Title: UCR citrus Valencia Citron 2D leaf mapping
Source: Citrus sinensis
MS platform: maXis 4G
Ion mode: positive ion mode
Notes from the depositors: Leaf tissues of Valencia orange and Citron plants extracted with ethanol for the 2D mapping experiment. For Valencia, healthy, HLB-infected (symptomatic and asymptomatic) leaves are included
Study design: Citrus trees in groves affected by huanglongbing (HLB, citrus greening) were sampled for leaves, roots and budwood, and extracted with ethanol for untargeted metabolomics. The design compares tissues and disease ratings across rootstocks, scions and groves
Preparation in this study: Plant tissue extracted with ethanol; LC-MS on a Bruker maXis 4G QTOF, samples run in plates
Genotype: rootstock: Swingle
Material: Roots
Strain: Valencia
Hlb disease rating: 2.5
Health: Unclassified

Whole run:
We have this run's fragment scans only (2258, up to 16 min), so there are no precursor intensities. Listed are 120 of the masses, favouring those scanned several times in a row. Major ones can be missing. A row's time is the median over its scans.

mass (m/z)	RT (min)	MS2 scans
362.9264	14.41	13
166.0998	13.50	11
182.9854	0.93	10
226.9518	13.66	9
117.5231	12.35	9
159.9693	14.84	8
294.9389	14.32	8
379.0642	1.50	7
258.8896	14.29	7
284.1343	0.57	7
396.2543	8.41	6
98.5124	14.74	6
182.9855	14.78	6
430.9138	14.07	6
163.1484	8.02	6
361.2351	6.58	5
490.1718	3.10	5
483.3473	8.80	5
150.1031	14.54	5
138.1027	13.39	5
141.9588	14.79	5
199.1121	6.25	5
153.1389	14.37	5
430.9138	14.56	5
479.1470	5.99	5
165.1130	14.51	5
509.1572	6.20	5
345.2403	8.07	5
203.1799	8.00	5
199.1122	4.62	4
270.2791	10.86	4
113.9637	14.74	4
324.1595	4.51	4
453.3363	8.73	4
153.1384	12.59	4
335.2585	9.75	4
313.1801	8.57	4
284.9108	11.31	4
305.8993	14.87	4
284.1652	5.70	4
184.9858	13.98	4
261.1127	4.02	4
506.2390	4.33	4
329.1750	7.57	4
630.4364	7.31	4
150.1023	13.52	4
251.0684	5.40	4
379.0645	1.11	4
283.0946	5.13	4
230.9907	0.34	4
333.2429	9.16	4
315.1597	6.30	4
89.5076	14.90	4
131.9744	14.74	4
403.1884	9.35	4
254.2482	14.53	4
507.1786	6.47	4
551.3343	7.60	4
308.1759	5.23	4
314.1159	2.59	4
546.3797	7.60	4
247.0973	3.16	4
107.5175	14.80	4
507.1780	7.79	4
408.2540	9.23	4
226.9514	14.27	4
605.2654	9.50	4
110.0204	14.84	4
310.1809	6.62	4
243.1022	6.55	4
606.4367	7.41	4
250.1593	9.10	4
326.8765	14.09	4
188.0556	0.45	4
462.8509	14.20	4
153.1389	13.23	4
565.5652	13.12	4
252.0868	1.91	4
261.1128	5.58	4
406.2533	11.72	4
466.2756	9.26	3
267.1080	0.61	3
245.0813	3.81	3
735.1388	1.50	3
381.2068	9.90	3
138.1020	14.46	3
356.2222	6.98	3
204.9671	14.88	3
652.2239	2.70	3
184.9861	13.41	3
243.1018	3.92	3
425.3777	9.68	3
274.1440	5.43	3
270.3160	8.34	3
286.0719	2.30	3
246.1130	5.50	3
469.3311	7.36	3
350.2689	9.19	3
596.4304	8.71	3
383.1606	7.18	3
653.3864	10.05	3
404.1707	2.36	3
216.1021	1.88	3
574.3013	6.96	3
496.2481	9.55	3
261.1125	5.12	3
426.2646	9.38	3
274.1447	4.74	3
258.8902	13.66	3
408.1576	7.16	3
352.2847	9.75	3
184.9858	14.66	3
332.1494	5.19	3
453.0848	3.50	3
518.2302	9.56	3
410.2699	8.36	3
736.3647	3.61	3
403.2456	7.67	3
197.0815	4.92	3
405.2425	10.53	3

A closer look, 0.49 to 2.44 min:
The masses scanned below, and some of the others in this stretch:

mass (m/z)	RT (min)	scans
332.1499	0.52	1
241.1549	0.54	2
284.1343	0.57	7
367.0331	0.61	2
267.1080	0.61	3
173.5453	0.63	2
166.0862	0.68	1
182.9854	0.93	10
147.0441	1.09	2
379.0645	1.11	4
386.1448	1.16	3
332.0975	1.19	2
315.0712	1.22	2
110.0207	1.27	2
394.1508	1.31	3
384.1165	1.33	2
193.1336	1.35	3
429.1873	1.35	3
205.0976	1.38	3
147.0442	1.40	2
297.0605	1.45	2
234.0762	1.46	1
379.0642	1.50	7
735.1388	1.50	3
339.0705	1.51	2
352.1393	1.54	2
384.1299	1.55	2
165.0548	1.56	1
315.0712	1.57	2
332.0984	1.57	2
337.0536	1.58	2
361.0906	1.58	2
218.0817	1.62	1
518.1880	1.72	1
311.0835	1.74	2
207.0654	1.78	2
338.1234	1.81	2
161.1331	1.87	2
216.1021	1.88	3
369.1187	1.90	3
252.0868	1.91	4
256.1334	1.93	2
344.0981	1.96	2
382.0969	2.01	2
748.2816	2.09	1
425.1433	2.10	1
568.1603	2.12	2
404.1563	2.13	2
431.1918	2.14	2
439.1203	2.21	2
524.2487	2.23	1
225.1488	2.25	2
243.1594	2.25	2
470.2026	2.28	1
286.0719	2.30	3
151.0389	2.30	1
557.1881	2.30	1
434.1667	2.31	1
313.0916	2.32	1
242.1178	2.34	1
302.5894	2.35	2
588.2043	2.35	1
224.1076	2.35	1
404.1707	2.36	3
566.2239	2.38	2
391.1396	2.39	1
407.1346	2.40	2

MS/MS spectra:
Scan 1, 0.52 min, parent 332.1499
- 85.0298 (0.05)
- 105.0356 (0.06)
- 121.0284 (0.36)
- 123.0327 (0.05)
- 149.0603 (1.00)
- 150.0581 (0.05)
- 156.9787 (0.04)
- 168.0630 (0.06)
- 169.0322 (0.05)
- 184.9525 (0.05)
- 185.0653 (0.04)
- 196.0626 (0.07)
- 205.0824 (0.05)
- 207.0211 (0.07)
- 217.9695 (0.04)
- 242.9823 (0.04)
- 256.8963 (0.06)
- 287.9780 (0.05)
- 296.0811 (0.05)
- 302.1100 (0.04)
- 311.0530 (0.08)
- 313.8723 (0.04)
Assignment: Ion formula C18H22NO5+; adduct and structure open. Estimated probability 0.98.
Assigned peaks: 149.0603 = C9H9O2+; 121.0284 = C7H5O2+

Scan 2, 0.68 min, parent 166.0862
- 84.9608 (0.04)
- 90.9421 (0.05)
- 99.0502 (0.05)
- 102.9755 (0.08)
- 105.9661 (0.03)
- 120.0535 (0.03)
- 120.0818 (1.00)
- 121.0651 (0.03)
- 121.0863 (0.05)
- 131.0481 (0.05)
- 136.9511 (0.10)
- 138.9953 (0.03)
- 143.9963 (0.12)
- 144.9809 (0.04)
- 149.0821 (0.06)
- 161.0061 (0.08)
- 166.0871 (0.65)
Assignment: C9H12NO2+; most likely C9H11NO2 as [M+H]+. No structure assigned. Estimated probability 0.96.
Ranked candidates for C9H11NO2 [M+H]+: Phenylalanine, NC(Cc1ccccc1)C(=O)O: 0.43; 2,3,5,6-tetrahydro-1H-indole-2-carboxylic acid, O=C(O)C1CC2=CCCC=C2N1: 0.04; Atrolactamide, CC(O)(C(N)=O)c1ccccc1: 0.03; none of these: 0.50
Assigned peaks: 166.0871 = C9H12NO2+ (precursor); 120.0818 = C8H10N+ (loss of CH2O2)

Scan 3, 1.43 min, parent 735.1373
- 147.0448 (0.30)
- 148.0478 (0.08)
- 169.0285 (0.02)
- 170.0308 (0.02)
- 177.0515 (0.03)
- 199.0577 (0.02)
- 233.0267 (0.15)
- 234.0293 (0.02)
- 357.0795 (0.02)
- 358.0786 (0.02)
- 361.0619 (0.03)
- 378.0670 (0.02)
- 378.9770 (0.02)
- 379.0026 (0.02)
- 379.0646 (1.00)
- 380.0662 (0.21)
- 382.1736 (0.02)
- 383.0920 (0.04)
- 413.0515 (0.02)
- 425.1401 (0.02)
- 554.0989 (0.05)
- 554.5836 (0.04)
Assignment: Ion formula C30H32NaO20+; adduct and structure open. Estimated probability 0.98.
Assigned peaks: 379.0646 = C15H16NaO10+; 233.0267 = C6H10NaO8+; 147.0448 = C9H7O2+

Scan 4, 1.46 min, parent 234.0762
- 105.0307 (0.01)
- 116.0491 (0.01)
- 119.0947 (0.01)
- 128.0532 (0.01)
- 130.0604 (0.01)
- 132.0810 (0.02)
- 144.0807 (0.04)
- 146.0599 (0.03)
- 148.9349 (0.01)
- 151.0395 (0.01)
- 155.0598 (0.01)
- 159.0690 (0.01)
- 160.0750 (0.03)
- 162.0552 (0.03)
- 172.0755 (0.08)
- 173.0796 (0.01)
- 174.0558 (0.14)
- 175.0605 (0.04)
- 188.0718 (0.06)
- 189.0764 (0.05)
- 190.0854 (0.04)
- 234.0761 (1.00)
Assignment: C12H12NO4+; most likely C12H11NO4 as [M+H]+. No structure assigned. Estimated probability 0.95.
Assigned peaks: 234.0761 = C12H12NO4+ (precursor); 188.0718 = C11H10NO2+ (loss of CH2O2); 174.0558 = C10H8NO2+ (loss of C2H4O2); 172.0755 = C11H10NO+ (loss of CH2O3); 162.0552 = C9H8NO2+ (loss of C3H4O2); 160.0750 = C10H10NO+ (loss of C2H2O3); 151.0395 = C8H7O3+ (loss of C4H5NO); 146.0599 = C9H8NO+ (loss of C3H4O3); 144.0807 = C10H10N+ (loss of C2H2O4); 132.0810 = C9H10N+; 116.0491 = C8H6N+

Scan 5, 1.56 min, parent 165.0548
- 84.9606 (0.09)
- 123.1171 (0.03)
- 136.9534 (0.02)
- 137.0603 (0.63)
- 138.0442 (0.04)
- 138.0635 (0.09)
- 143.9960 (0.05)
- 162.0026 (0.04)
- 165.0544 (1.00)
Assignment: Ion formula C9H9O3+; adduct and structure open. Estimated probability 1.00.
Assigned peaks: 165.0544 = C9H9O3+ (precursor); 137.0603 = C8H9O2+ (loss of CO)

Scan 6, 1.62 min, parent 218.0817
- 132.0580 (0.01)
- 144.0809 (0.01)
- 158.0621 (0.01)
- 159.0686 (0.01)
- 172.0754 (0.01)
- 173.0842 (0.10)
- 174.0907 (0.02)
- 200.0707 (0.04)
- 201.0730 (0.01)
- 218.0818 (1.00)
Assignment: Ion formula C12H12NO3+; adduct and structure open. Estimated probability 1.00. Class: Quinolines and derivatives.
Assigned peaks: 218.0818 = C12H12NO3+ (precursor); 200.0707 = C12H10NO2+ (loss of H2O); 174.0907 = C11H12NO+ (loss of CO2); 173.0842 = C11H11NO+•; 172.0754 = C11H10NO+ (loss of CH2O2); 159.0686 = C10H9NO+•; 144.0809 = C10H10N+ (loss of C2H2O3)

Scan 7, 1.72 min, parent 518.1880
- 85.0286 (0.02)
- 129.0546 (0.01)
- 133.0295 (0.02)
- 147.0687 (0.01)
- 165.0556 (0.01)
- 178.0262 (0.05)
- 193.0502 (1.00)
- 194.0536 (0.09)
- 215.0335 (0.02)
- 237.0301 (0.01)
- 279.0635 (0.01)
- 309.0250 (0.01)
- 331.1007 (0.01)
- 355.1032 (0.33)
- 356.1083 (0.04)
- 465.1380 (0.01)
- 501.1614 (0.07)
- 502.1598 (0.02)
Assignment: C22H32NO13+; most likely C22H28O13 as [M+NH4]+. No structure assigned. Estimated probability 1.00. Class: Coumarins and derivatives.
Ranked candidates for C22H28O13 [M+NH4]+: COc1cc2ccc(=O)oc2cc1OC1OC(COC2OC(C)C(O)C(O)C2O)C(O)C(O)C1O: 0.19; COc1cc2oc(=O)ccc2cc1OC1OC(COC2OC(C)C(O)C(O)C2O)C(O)C(O)C1O (in silico): 0.03; none of these: 0.78
Assigned peaks: 501.1614 = C22H29O13+ (loss of NH3); 355.1032 = C16H19O9+; 193.0502 = C10H9O4+

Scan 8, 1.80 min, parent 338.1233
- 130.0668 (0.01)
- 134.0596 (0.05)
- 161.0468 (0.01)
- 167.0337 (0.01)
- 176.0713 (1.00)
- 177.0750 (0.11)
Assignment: C16H20NO7+; most likely C16H19NO7 as [M+H]+. No structure assigned. Estimated probability 0.98.
Ranked candidates for C16H19NO7 [M+H]+: Cn1c(=O)cc(OC2OC(CO)C(O)C(O)C2O)c2ccccc21 (in silico): 0.14; none of these: 0.86
Assigned peaks: 176.0713 = C10H10NO2+; 134.0596 = C8H8NO+

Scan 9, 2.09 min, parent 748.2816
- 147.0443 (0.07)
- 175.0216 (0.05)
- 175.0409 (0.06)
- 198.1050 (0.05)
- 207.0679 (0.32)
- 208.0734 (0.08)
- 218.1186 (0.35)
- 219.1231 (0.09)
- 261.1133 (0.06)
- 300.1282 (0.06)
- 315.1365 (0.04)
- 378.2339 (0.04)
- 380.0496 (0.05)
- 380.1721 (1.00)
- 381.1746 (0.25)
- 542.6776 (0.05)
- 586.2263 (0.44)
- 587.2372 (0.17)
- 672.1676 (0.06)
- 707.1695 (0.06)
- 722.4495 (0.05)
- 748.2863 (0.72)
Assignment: Neutral losses: C6H10O5 to 586.2263. Candidate ion formulas, none certain: C36H46NO16+ 0.26.

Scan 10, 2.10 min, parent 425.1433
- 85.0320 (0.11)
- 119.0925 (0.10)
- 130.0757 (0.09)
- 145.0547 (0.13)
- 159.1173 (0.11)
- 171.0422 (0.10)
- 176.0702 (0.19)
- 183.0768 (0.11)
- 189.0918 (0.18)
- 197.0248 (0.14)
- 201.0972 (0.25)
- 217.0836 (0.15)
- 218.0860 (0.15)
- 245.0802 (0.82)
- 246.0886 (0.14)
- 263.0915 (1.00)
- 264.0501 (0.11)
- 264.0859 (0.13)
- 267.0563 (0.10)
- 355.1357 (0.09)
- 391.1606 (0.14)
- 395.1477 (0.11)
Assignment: Neutral losses: C6H12O6 to 245.0802. Fragments with one fitting formula: 159.1173 C12H15+.

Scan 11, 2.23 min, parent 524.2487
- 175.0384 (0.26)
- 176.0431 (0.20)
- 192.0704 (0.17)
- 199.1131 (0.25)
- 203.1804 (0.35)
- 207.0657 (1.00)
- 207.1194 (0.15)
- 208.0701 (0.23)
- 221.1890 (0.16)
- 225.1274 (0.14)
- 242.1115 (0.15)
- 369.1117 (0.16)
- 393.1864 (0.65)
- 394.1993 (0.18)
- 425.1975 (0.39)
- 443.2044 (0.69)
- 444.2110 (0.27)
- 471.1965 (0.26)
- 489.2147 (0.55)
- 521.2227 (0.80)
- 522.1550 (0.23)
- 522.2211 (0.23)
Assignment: Best ion formula, uncertain: C26H38NO10+. This ion alone may not settle the call.

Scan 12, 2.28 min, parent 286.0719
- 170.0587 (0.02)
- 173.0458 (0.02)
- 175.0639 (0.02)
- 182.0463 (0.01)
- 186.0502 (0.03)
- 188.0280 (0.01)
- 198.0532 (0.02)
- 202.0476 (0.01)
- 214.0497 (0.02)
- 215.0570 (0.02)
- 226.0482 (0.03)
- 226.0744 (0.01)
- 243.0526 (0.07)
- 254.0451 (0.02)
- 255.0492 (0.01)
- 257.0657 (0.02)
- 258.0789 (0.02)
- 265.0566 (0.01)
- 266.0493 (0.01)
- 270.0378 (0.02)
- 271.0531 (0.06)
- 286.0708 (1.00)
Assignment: Best ion formula, uncertain: C15H12NO5+.

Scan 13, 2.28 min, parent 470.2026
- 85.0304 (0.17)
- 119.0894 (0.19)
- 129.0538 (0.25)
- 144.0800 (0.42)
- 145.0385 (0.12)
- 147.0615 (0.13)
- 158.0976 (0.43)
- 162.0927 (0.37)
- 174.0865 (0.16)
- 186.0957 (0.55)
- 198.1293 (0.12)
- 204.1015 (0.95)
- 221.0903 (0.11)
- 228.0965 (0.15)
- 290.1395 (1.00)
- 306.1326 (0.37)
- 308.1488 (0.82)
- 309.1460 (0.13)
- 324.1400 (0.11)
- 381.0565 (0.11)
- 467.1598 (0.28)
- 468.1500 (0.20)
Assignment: Ion formula C22H32NO10+; adduct and structure open. Estimated probability 0.92.
Assigned peaks: 308.1488 = C16H22NO5+; 290.1395 = C16H20NO4+; 204.1015 = C12H14NO2+; 158.0976 = C11H12N+

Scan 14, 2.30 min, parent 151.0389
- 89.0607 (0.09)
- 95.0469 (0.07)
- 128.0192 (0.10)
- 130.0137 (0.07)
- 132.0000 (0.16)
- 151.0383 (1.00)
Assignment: Best ion formula, uncertain: C8H7O3+. This scan alone may not settle the call.

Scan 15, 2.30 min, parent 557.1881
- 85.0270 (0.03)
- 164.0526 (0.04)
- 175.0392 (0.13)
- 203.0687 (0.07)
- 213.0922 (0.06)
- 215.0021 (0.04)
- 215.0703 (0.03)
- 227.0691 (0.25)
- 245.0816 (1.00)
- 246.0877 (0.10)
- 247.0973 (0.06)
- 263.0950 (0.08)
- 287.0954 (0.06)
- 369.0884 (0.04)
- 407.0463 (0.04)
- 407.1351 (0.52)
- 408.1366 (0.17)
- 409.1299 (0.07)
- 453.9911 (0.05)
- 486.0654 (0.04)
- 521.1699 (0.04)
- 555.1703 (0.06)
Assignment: C25H33O14+; most likely C25H32O14 as [M+H]+. No structure assigned. Estimated probability 0.94. Class: Coumarins and derivatives.
Ranked candidates for C25H32O14 [M+H]+: CC1(C)Oc2ccc3ccc(=O)oc3c2C(OC2OCC(O)C(O)C2O)C1OC1OC(CO)C(O)C(O)C1O (in silico): 0.09; CC1(C)Oc2ccc3ccc(=O)oc3c2C(O)C1OC1OC(COC2OCC(O)(CO)C2O)C(O)C(O)C1O: 0.07; CC(C)(OC1OC(COC2OCC(O)(CO)C2O)C(O)C(O)C1O)C1Oc2ccc3ccc(=O)oc3c2C1O: 0.05; none of these: 0.79
Assigned peaks: 409.1299 = C23H21O7+; 407.1351 = C20H23O9+; 407.0463 = C14H15O14+; 247.0973 = C14H15O4+; 245.0816 = C14H13O4+; 213.0922 = C14H13O2+; 175.0392 = C10H7O3+

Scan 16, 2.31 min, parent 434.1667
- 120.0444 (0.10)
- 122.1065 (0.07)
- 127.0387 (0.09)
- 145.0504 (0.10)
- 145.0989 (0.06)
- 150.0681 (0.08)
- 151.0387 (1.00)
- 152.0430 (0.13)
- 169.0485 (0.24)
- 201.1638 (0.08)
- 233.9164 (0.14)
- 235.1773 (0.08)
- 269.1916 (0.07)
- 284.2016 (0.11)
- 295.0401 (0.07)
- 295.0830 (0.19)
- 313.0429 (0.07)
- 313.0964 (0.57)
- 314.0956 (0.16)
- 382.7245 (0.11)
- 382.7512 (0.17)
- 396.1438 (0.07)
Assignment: C18H28NO11+; most likely C18H24O11 as [M+NH4]+. No structure assigned.

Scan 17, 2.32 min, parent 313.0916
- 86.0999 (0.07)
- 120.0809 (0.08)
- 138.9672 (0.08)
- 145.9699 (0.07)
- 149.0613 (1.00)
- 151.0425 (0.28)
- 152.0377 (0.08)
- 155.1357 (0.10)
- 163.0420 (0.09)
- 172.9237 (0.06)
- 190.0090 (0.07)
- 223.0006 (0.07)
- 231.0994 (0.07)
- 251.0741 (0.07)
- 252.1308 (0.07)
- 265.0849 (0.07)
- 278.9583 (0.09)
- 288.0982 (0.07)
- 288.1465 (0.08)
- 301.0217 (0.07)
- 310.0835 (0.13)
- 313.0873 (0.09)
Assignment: Best ion formula, uncertain: C14H17O8+. This scan alone may not settle the call. Some main peaks are unassigned, so the spectrum may be mixed.

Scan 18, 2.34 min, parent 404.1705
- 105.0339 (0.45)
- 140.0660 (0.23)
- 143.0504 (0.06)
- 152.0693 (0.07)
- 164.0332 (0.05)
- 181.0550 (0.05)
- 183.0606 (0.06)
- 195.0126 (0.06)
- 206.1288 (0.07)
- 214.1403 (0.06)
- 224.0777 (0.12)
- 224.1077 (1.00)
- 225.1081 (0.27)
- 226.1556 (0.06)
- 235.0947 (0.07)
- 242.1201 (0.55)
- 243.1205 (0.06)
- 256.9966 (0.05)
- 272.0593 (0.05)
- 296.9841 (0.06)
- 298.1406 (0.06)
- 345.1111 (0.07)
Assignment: C21H26NO7+; most likely C21H25NO7 as [M+H]+. No structure assigned. Estimated probability 0.80.
Assigned peaks: 224.1077 = C15H14NO+; 224.0777 = C7H14NO7+; 105.0339 = C7H5O+

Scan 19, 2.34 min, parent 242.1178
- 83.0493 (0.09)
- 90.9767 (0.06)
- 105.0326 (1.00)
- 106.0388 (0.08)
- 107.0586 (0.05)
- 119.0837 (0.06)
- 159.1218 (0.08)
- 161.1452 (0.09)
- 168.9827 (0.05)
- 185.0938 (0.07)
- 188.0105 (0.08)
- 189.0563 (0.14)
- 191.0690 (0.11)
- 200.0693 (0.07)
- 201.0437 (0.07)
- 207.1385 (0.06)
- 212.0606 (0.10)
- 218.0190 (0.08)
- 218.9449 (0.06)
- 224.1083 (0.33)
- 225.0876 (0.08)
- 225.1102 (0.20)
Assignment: Best ion formula, uncertain: C15H16NO2+. Possibly formed in the source.

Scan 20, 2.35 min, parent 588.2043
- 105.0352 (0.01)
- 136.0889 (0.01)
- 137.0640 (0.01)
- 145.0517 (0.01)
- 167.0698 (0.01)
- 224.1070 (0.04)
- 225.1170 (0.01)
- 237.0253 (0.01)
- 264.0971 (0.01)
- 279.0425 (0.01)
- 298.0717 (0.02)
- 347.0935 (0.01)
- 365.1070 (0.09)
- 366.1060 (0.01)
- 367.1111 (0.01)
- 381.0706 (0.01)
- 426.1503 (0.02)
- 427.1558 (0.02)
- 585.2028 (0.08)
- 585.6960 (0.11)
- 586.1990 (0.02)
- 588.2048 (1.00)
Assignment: Best ion formula, uncertain: C27H35NNaO12+. This ion alone may not settle the call.

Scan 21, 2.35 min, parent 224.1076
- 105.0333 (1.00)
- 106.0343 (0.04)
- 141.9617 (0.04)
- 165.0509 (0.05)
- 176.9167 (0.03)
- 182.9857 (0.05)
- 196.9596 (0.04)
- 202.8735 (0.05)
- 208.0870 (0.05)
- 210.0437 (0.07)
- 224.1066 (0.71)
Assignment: Best ion formula, uncertain: C15H14NO+. Possibly formed in the source. Estimated probability 0.73.
Assigned peaks: 224.1066 = C15H14NO+ (precursor); 105.0333 = C7H5O+

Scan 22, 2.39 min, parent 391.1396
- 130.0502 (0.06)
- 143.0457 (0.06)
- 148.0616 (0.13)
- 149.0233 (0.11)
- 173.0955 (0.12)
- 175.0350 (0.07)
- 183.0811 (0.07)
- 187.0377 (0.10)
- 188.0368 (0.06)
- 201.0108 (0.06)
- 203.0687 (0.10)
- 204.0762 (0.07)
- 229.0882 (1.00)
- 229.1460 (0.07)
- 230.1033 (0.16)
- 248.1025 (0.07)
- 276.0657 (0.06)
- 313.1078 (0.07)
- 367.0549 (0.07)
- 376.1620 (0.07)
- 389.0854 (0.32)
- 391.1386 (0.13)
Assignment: Ion formula C20H23O8+; adduct and structure open. This scan alone may not settle the call. Some main peaks are unassigned, so the spectrum may be mixed.

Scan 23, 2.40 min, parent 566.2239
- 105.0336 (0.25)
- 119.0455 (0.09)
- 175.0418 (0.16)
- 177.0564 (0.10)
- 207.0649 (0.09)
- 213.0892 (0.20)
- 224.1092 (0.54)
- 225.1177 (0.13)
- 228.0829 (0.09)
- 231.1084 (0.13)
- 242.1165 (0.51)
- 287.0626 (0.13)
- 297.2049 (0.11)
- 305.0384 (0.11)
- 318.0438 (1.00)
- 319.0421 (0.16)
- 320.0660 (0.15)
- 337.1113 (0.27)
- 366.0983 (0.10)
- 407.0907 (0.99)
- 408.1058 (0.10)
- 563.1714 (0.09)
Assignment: Ion formula C27H36NO12+; adduct and structure open. This scan alone may not settle the call.

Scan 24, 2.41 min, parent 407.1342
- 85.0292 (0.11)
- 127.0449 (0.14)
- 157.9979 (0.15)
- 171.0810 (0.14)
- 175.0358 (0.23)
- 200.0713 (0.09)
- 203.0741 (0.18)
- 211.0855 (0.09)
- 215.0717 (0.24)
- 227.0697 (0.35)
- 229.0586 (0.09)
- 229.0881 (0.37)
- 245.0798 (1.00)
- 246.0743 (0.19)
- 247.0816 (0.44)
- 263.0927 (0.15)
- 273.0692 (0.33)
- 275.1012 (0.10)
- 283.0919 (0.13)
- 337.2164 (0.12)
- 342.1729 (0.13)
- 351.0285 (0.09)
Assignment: C20H23O9+; most likely C20H22O9 as [M+H]+. No structure assigned.

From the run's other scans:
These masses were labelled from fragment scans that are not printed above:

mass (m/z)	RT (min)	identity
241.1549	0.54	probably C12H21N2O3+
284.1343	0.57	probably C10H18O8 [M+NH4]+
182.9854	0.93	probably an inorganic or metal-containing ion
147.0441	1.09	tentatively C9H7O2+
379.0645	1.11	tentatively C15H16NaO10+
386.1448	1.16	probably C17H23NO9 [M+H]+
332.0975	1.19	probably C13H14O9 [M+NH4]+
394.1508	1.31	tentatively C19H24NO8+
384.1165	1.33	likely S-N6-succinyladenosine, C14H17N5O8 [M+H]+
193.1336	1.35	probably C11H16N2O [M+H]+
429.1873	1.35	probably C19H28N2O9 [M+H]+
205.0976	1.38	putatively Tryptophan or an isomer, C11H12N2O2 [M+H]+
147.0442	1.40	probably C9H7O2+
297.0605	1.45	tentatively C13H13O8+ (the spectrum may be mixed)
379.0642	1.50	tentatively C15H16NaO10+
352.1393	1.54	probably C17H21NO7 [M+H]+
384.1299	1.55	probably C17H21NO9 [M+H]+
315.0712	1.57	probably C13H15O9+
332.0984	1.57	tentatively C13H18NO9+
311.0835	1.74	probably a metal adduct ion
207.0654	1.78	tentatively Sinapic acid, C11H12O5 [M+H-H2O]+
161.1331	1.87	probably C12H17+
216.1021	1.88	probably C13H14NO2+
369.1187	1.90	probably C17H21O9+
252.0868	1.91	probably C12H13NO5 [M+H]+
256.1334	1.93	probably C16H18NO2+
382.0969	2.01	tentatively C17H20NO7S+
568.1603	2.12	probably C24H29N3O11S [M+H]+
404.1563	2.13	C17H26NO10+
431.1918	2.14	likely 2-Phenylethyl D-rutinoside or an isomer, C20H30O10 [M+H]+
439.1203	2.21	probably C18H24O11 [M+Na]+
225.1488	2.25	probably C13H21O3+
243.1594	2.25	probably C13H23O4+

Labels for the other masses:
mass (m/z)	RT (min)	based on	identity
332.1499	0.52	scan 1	C18H22NO5+
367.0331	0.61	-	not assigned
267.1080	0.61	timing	probably [M+H]+ of the molecule that gives 284.1343 (C10H18O8)
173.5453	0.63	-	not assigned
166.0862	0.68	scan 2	probably C9H11NO2 [M+H]+
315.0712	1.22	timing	probably [M+H]+ of the molecule that gives 332.0975 (C13H14O9)
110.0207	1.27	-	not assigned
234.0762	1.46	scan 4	probably C12H11NO4 [M+H]+
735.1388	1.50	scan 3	C30H32NaO20+
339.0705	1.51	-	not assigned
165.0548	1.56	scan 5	C9H9O3+
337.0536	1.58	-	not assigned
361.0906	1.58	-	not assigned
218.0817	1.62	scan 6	C12H12NO3+
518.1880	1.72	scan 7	probably C22H28O13 [M+NH4]+
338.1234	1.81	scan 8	probably C16H19NO7 [M+H]+
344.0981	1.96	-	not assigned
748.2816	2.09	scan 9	not assigned
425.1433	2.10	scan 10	not assigned
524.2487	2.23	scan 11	tentatively C26H38NO10+
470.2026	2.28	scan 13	C22H32NO10+
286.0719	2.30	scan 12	tentatively C15H12NO5+
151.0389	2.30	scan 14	tentatively C8H7O3+
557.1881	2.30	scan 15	probably C25H32O14 [M+H]+
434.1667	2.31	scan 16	probably C18H24O11 [M+NH4]+
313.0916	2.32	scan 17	tentatively C14H17O8+ (the spectrum may be mixed)
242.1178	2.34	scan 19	tentatively C15H16NO2+
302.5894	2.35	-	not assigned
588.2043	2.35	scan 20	tentatively C27H35NNaO12+
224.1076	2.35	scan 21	tentatively C15H14NO+
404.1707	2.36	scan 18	probably C21H25NO7 [M+H]+
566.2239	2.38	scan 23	probably C27H36NO12+
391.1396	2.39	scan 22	probably C20H23O8+ (the spectrum may be mixed)
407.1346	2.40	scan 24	probably C20H22O9 [M+H]+

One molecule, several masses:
- At 0.57 min, 2 masses probably come from one molecule, C10H18O8: 284.1343 [M+NH4]+ and 267.1080 [M+H]+.
- At 1.19 min, 2 masses probably come from one molecule, C13H14O9: 332.0975 [M+NH4]+ and 315.0712 [M+H]+.